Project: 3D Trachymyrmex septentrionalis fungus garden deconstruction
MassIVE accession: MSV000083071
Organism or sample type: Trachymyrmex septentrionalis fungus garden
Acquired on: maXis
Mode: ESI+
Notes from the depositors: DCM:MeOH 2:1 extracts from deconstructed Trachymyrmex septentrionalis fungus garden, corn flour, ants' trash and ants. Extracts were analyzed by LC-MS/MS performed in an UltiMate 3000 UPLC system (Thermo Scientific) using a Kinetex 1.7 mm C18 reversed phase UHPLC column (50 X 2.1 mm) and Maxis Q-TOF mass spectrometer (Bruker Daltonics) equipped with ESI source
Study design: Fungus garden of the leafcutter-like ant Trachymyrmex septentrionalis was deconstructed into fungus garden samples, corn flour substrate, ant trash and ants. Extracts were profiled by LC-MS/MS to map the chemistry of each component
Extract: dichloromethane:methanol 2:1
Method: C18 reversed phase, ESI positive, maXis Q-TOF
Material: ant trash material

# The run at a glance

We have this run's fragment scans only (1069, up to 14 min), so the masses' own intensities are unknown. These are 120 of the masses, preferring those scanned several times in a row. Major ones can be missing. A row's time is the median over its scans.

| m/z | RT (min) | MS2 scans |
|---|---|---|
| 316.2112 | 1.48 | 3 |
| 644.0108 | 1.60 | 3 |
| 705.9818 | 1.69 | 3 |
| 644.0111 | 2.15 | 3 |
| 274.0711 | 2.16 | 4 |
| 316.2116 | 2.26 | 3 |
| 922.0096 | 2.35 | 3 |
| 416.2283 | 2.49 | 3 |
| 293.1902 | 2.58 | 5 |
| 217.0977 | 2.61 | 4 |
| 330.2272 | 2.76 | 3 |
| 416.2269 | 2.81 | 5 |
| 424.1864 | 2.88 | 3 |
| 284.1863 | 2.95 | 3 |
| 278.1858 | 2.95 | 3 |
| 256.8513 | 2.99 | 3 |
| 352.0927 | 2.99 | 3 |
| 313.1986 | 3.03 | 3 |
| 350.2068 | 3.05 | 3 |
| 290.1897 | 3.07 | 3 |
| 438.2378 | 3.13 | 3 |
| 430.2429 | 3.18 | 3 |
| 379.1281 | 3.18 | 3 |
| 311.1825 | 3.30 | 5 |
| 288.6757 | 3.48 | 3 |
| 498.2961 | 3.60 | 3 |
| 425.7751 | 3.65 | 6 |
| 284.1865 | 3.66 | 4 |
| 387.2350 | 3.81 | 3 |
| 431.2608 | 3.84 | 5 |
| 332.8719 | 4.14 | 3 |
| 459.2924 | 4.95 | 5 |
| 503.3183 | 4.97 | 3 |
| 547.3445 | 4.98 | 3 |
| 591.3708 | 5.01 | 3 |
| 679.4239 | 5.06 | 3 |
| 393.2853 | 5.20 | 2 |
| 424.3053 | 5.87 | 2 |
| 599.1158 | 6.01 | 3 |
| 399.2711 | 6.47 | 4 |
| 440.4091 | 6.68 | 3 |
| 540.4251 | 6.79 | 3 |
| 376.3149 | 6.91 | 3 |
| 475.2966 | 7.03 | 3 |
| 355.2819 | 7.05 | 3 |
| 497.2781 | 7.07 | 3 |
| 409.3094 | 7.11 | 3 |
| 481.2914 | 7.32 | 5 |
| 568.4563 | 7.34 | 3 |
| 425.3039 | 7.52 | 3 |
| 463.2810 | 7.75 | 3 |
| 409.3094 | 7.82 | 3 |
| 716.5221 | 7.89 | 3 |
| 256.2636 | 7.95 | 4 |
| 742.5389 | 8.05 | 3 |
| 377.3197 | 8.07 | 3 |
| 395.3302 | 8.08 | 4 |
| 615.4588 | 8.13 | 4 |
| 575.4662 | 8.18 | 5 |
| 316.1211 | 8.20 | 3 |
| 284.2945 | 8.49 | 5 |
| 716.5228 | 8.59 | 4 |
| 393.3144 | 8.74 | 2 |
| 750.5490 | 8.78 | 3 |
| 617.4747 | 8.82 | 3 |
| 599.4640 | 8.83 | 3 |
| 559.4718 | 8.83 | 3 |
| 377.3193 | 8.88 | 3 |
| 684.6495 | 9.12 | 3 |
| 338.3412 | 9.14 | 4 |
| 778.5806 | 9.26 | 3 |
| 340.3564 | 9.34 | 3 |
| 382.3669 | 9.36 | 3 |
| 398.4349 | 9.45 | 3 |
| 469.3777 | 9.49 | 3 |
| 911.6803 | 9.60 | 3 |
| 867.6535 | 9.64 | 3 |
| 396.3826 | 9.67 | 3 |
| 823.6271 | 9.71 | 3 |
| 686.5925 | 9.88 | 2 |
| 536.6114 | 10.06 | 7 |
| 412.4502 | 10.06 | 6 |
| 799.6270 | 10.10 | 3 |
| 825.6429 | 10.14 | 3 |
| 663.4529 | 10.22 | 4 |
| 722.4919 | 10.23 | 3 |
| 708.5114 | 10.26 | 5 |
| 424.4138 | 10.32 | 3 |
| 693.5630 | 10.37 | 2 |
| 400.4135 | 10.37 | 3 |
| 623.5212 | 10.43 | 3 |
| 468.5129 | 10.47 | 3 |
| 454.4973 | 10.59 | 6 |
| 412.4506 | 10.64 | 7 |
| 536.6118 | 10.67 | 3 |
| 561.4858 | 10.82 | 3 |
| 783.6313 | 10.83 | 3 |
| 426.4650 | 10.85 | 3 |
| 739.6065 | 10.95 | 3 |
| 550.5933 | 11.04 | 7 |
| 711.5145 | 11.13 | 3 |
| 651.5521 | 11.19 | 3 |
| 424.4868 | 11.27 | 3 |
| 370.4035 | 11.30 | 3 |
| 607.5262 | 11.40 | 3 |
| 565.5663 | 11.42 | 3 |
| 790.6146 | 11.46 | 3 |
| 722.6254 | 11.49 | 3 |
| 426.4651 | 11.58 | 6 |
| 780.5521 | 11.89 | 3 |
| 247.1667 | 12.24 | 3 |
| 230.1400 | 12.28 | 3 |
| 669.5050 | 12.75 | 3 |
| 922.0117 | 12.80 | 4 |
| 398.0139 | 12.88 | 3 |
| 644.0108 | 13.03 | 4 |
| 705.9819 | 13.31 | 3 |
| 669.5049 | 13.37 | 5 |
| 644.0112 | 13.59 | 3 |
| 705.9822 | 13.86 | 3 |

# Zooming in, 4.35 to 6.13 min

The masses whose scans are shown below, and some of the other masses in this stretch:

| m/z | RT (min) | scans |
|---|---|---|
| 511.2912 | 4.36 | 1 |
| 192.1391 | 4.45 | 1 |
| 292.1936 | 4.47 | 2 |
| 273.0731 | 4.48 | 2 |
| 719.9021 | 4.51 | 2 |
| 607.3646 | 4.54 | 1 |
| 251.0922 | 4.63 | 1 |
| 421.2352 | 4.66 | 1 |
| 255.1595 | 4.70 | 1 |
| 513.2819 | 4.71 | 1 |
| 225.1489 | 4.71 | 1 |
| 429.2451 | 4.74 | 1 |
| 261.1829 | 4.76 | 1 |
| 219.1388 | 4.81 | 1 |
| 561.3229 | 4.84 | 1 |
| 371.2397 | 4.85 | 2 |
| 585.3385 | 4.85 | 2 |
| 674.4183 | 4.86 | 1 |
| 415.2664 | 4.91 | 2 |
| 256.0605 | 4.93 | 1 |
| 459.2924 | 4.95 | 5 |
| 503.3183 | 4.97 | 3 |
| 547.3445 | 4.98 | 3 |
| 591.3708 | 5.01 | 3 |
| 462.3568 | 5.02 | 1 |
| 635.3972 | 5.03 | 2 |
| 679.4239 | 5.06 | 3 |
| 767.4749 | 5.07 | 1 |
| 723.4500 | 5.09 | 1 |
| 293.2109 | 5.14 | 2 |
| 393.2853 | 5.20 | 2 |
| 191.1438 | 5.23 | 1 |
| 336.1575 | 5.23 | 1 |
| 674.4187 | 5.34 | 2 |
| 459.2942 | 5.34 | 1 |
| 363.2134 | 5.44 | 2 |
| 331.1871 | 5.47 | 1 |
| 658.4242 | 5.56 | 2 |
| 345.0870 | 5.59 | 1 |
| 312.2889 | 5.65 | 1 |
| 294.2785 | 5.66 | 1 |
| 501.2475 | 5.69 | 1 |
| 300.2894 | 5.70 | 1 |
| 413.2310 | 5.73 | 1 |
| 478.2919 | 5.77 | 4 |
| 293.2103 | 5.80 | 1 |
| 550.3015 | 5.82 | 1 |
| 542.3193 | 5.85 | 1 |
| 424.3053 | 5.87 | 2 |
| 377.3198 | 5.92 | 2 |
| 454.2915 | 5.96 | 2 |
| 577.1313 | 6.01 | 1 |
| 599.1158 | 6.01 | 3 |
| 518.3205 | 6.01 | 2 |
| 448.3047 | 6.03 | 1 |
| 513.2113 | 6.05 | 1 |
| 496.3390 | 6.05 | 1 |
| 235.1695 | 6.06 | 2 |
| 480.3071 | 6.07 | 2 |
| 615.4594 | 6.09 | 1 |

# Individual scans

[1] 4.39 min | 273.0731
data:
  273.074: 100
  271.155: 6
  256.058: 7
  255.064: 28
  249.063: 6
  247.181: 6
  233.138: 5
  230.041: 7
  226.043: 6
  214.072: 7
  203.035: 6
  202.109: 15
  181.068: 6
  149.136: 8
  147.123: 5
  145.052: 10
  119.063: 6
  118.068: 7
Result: Ion formula C13H14NaO5+; adduct and structure open. Another ion of the same compound would help confirm this.

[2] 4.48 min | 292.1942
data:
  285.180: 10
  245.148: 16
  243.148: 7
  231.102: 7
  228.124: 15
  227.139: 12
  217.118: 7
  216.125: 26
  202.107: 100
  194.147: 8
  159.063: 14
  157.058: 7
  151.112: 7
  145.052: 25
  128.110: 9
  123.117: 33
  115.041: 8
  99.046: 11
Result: Formula: undetermined. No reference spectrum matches.

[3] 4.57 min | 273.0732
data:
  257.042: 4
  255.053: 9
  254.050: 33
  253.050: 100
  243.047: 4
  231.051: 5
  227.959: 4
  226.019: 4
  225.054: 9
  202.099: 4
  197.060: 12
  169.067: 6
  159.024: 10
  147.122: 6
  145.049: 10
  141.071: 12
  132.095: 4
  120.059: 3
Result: Ion formula C13H14NaO5+; adduct and structure open. Another ion of the same compound would help confirm this.

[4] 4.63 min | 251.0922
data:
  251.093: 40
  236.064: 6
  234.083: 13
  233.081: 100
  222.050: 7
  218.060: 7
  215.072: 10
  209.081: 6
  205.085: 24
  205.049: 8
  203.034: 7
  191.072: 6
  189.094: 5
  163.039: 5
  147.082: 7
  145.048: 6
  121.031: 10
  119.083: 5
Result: Neutral losses: H2O to 233.081. Tentative formulas, best first: C13H15O5+ 0.89. The first would be C13H14O5 as [M+H]+. Assuming C13H15O5+: assigned ions: 233.081 C13H13O4+, 215.072 C13H11O3+, 209.081 C11H13O4+, 205.085 C12H13O3+, 205.049 C11H9O4+, 203.034 C11H7O4+, 163.039 C9H7O3+. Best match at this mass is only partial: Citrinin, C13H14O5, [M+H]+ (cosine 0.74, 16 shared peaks).

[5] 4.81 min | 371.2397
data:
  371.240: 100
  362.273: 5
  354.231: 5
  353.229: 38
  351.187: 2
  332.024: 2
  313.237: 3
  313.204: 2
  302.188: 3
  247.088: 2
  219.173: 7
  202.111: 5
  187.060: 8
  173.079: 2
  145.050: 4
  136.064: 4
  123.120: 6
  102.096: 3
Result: Ion formula probably C18H36NaO6+.
Assigned peaks:
145.050: C6H9O4+
173.079: C6H14NaO4+
219.173: C13H24NaO+
313.237: C18H33O4+
353.229: C18H34NaO5+ (H2O lost)
371.240: precursor

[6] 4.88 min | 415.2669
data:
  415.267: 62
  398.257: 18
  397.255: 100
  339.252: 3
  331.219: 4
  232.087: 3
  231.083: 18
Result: Neutral losses: H2O to 397.255. Formula: undetermined. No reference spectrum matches.

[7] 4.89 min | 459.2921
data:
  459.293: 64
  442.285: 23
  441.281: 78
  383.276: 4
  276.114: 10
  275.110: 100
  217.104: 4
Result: C22H44NaO8+; most likely C22H44O8 as [M+Na]+. No structure assigned.
Assigned peaks:
275.110: C10H20NaO7+
383.276: C20H40NaO5+ (C2H4O3 lost)
441.281: C22H42NaO7+ (H2O lost)
459.293: precursor

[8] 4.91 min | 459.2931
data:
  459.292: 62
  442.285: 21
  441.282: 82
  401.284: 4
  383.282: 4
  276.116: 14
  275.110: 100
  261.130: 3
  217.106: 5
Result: C22H44NaO8+; most likely C22H44O8 as [M+Na]+. No structure assigned.
Assigned peaks:
275.110: C10H20NaO7+
383.282: C22H39O5+
441.282: C22H42NaO7+ (H2O lost)
459.292: precursor

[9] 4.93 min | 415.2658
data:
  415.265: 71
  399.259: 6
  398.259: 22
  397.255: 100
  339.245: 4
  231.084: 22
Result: C20H40NaO7+; most likely C20H40O7 as [M+Na]+. No structure assigned.
Assigned peaks:
231.084: C8H16NaO6+
397.255: C20H38NaO6+ (H2O lost)
415.265: precursor

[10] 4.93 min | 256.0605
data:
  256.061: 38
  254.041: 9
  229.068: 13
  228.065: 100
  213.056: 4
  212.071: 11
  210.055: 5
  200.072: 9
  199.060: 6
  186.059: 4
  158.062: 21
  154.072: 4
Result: Neutral losses: CO to 228.065, CO2 to 212.071. Formula: undetermined. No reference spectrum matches.

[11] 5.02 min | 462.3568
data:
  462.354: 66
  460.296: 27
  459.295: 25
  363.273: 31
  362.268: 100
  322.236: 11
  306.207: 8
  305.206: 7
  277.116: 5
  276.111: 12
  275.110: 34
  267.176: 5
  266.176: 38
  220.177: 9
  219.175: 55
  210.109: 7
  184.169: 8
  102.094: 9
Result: C28H48NO4+; most likely C28H47NO4 as [M+H]+. No structure assigned.
Assigned peaks:
184.169: C11H22NO+
219.175: C15H23O+
266.176: C15H24NO3+
306.207: C18H28NO3+
322.236: C19H32NO3+
362.268: C22H36NO3+
462.354: precursor
Ranked candidates for C28H47NO4 [M+H]+:
CC(C)(C)c1cc(CCC(=O)OCCN2C(C)(C)CC(O)CC2(C)C)cc(C(C)(C)C)c1O (in silico) (0.16)
CCCCc1cc(CCC(=O)OCCN2C(C)(C)CC(O)CC2(C)C)cc(CCCC)c1O (0.15)
none of these (0.69)

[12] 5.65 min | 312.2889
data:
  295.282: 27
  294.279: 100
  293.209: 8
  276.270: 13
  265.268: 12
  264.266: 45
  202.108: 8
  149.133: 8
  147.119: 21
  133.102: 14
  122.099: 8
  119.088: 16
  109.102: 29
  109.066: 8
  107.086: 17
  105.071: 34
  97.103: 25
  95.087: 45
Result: A weak lead: SPB 19:2;O2, C19H37NO2, [M+H]+.

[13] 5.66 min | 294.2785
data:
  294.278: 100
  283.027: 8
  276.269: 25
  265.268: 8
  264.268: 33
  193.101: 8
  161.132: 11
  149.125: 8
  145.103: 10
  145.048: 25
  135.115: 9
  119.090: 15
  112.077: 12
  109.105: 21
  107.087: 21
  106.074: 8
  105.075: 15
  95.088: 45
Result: Appears at about the same time as scan 12, and together they fit one molecule, C19H37NO2, as [M+H]+ there and [M+H-H2O]+ here. So this ion is probably C19H36NO+.

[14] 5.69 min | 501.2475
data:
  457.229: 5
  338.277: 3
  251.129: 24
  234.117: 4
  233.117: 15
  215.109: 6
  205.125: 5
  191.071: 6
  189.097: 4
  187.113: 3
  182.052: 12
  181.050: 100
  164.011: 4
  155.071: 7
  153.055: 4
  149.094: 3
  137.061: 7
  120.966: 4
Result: Ion formula C28H37O8+; adduct and structure open.
Assigned peaks:
155.071: C8H11O3+
181.050: C9H9O4+
191.071: C11H11O3+
233.117: C14H17O3+
251.129: C14H19O4+
Ranked candidates:
Sohirnone C, CC=CCCC(=O)c1c(C)c(O)c(O)c(C)c1O as [2M+H]+ (0.08)
10,11,16,17-tetrahydrobislongiquinolide, CC=CCCC(=O)C1=C(O)C2(C)C(=O)C(C)(O)C1C(C1(C)OC(=O)C(C)=C1O)C2C(=O)CCC=CC as [M+H]+ (0.04)
none of these (0.88)

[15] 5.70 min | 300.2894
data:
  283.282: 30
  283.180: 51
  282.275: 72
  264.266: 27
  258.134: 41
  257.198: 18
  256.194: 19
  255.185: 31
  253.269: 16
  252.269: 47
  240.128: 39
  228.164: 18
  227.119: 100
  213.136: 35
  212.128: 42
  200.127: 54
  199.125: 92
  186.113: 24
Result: Ion formula C18H38NO2+; adduct and structure open. Some main peaks are unassigned, so the spectrum may be mixed.

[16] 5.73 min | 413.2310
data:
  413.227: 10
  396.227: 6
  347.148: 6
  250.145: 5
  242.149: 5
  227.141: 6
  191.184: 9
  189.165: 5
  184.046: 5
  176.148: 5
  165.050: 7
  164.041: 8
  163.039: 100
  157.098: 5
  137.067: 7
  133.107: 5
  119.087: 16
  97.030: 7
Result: C25H33O5+; most likely C25H32O5 as [M+H]+. No structure assigned.
Assigned peaks:
119.087: C9H11+
163.039: C9H7O3+
189.165: C14H21+
413.227: precursor

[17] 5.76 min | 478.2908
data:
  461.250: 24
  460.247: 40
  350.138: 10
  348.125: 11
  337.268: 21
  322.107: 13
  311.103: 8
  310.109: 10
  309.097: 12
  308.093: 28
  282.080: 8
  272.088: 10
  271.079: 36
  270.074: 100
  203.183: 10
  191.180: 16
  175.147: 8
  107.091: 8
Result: Ion formula C23H45NO7P+; adduct and structure open. A better scan would help confirm this.

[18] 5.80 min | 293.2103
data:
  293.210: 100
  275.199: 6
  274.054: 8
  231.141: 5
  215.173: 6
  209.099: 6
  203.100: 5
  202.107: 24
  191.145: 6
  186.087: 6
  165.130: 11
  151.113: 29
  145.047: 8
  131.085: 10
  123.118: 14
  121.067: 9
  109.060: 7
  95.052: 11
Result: C18H29O3+; most likely C18H28O3 as [M+H]+. No structure assigned.

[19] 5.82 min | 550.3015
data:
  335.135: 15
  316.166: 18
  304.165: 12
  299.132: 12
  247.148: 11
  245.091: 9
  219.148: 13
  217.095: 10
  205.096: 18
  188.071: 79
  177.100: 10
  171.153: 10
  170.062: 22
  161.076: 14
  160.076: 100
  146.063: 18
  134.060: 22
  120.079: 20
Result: C30H40N5O5+; most likely C30H39N5O5 as [M+H]+. No structure assigned.
Assigned peaks:
134.060: C8H8NO+
160.076: C10H10NO+
188.071: C11H10NO2+
219.148: C13H19N2O+
247.148: C19H19+
299.132: C21H17NO+•
304.165: C16H22N3O3+
316.166: C17H22N3O3+
335.135: C15H19N4O5+

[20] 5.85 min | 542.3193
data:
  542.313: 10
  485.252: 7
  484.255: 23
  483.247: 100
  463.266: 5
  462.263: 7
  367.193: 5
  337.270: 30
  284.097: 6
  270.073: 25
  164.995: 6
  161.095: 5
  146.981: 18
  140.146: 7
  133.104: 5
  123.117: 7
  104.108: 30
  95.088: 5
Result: A weak lead: LPC 18:2, C26H50NO7P, [M+Na]+.
Assigned peaks:
104.108: C5H14NO+
123.117: C9H15+
146.981: C2H5NaO4P+
161.095: C9H14NaO+
337.270: C19H38NaO3+
462.263: C22H41NO7P+ (C4H9Na lost)
483.247: C23H41NaO7P+ (C3H9N lost)

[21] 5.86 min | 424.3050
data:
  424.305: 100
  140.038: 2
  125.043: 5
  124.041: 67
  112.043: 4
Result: Ion formula probably C24H42NO5+. A better scan would help confirm this.

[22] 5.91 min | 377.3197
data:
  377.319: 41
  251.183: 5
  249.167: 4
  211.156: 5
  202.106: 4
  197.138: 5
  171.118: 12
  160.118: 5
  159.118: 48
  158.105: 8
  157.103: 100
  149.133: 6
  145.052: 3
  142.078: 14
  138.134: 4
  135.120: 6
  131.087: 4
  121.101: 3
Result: Ion formula probably C28H41+. A better scan would help confirm this.

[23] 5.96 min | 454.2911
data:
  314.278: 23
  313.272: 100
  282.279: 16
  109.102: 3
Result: Level 3: LPE 16:0 | C21H44NO7P | [M+H]+.
Assigned peaks:
282.279: C18H36NO+
313.272: C19H37O3+

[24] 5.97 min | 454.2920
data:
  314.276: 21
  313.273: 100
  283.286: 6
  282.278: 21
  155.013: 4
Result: Lipid: LPE 16:0 (C21H44NO7P, [M+H]+). The spectrum gives chain length, not branching or attachment site.
Assigned peaks:
282.278: C18H36NO+
313.273: C19H37O3+

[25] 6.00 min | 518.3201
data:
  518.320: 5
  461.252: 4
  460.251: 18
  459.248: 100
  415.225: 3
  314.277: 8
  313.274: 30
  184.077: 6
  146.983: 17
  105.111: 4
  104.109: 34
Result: Lipid LPC 16:0 (C24H50NO7P, [M+Na]+); chains and positions are not fixed.
Assigned peaks:
146.983: C2H5NaO4P+
184.077: C12H10NO+
313.274: C19H37O3+
459.248: C21H41NaO7P+ (C3H9N lost)
518.320: precursor

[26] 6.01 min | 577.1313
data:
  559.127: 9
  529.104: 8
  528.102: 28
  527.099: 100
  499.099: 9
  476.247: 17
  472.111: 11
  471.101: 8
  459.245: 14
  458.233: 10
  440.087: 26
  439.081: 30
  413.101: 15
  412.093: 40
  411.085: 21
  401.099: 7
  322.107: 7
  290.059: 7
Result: C30H25O12+; most likely C30H24O12 as [M+H]+. No structure assigned.
Assigned peaks:
411.085: C25H15O6+
412.093: C25H16O6+•
413.101: C25H17O6+
439.081: C26H15O7+
440.087: C26H16O7+•
499.099: C28H19O9+ (C2H6O3 lost)
527.099: C29H19O10+
559.127: C30H23O11+ (H2O lost)
Ranked candidates for C30H24O12 [M+H]+:
Remisporine B, COC(=O)C1(O)OC2(C(=O)OC)c3c(oc4cc(C)cc(O)c4c3=O)C3c4c(oc5cc(C)cc(O)c5c4=O)CC1C32 (0.47)
COC1=C(C2C(=O)c3c(O)cc4c(c3C(=O)C2OC)C(=O)OC(C)C4)C(=O)c2c(O)cc3c(c2C1=O)C(=O)OC(C)C3 (0.03)
none of these (0.50)

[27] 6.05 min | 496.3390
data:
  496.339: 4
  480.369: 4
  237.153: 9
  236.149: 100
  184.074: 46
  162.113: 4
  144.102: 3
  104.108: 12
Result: Elutes with scan 25, and together they fit one molecule, C24H50NO7P, as [M+Na]+ there and [M+H]+ here. Lipid: LPC 16:0 (C24H50NO7P, [M+H]+).
Assigned peaks:
184.074: C5H15NO4P+
496.339: precursor

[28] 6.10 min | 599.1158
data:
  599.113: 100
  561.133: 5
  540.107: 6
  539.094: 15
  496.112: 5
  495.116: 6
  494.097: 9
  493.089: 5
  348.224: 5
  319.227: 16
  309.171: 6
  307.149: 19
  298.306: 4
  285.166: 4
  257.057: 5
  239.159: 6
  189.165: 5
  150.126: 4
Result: Appears at about the same time as scan 26, and the two masses fit one molecule, C30H24O12, as [M+H]+ there and [M+Na]+ here. So this ion is probably C30H24NaO12+.

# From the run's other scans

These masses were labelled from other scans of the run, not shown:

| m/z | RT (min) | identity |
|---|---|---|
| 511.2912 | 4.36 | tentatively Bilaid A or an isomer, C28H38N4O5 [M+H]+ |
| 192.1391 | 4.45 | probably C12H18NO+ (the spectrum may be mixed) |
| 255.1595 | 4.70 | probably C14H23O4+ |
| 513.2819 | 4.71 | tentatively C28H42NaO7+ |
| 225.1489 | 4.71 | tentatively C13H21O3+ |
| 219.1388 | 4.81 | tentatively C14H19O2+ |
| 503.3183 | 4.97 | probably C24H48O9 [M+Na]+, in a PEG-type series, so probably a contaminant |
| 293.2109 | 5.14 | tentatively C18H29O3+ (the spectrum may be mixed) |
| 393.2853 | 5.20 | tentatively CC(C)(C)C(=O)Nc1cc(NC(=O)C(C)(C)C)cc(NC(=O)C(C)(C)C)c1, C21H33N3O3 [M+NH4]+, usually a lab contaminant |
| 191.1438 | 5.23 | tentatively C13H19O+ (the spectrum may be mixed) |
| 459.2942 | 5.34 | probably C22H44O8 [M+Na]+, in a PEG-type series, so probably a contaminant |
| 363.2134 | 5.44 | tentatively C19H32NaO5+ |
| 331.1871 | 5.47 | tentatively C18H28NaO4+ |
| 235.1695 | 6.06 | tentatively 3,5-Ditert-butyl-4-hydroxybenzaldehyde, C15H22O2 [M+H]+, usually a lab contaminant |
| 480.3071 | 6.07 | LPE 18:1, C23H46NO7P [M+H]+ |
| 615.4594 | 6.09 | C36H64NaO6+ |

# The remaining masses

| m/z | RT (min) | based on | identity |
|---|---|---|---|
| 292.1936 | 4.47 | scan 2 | unknown |
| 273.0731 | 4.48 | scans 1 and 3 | probably C13H14NaO5+ |
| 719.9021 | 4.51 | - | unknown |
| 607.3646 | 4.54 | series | probably a PEG-type polymer or detergent, in a series with steps of C2H4O |
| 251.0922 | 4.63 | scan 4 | unknown |
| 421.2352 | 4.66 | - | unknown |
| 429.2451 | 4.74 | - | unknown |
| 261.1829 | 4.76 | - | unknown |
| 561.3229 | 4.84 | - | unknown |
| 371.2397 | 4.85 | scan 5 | tentatively C18H36NaO6+, in a PEG-type series, so probably a contaminant |
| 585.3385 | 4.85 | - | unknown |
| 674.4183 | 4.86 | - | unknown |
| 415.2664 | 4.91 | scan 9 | probably C20H40O7 [M+Na]+, in a PEG-type series, so probably a contaminant |
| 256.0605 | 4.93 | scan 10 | unknown |
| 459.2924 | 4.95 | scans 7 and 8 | probably C22H44O8 [M+Na]+, in a PEG-type series, so probably a contaminant |
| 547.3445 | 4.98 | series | probably a PEG-type polymer or detergent, in a series with steps of C2H4O |
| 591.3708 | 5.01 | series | probably a PEG-type polymer or detergent, in a series with steps of C2H4O |
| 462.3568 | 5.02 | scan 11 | probably C28H47NO4 [M+H]+ |
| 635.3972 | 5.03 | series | probably a PEG-type polymer or detergent, in a series with steps of C2H4O |
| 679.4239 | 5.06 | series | probably a PEG-type polymer or detergent, in a series with steps of C2H4O |
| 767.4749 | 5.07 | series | probably a PEG-type polymer or detergent, in a series with steps of C2H4O |
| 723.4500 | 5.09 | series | probably a PEG-type polymer or detergent, in a series with steps of C2H4O |
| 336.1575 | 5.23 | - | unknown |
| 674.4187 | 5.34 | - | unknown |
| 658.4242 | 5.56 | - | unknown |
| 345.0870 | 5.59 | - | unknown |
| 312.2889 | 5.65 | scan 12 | tentatively SPB 19:2;O2, C19H37NO2 [M+H]+ |
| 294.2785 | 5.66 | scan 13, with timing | probably [M+H-H2O]+ of the molecule that gives 312.2889 (tentatively SPB 19:2;O2) |
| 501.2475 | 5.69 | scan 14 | C28H37O8+ |
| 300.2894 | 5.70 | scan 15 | probably C18H38NO2+ (the spectrum may be mixed) |
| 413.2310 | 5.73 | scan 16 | probably C25H32O5 [M+H]+ |
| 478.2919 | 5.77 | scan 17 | probably C23H45NO7P+ |
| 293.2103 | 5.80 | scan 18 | probably C18H28O3 [M+H]+ |
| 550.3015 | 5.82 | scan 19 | probably C30H39N5O5 [M+H]+ |
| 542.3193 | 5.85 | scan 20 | tentatively LPC 18:2, C26H50NO7P [M+Na]+ |
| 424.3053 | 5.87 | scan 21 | tentatively C24H42NO5+ |
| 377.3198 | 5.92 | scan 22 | tentatively C28H41+ |
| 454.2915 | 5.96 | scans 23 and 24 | LPE 16:0, C21H44NO7P [M+H]+ |
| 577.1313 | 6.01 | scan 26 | probably C30H24O12 [M+H]+ |
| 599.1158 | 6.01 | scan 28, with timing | probably [M+Na]+ of the molecule that gives 577.1313 (C30H24O12) |
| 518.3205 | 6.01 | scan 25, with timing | probably [M+Na]+ of the molecule that gives 496.3390 (LPC 16:0) |
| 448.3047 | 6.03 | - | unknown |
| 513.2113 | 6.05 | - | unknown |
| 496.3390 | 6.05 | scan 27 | LPC 16:0, C24H50NO7P [M+H]+ |

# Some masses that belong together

- At 5.65 min, 2 masses probably come from one molecule, tentatively SPB 19:2;O2 (C19H37NO2): 312.2889 [M+H]+ and 294.2785 [M+H-H2O]+.
- At 6.01 min, 2 masses probably come from one molecule, C30H24O12: 577.1313 [M+H]+ and 599.1158 [M+Na]+.
- At 6.05 min, 2 masses probably come from one molecule, LPC 16:0 (C24H50NO7P): 496.3390 [M+H]+ and 518.3205 [M+Na]+.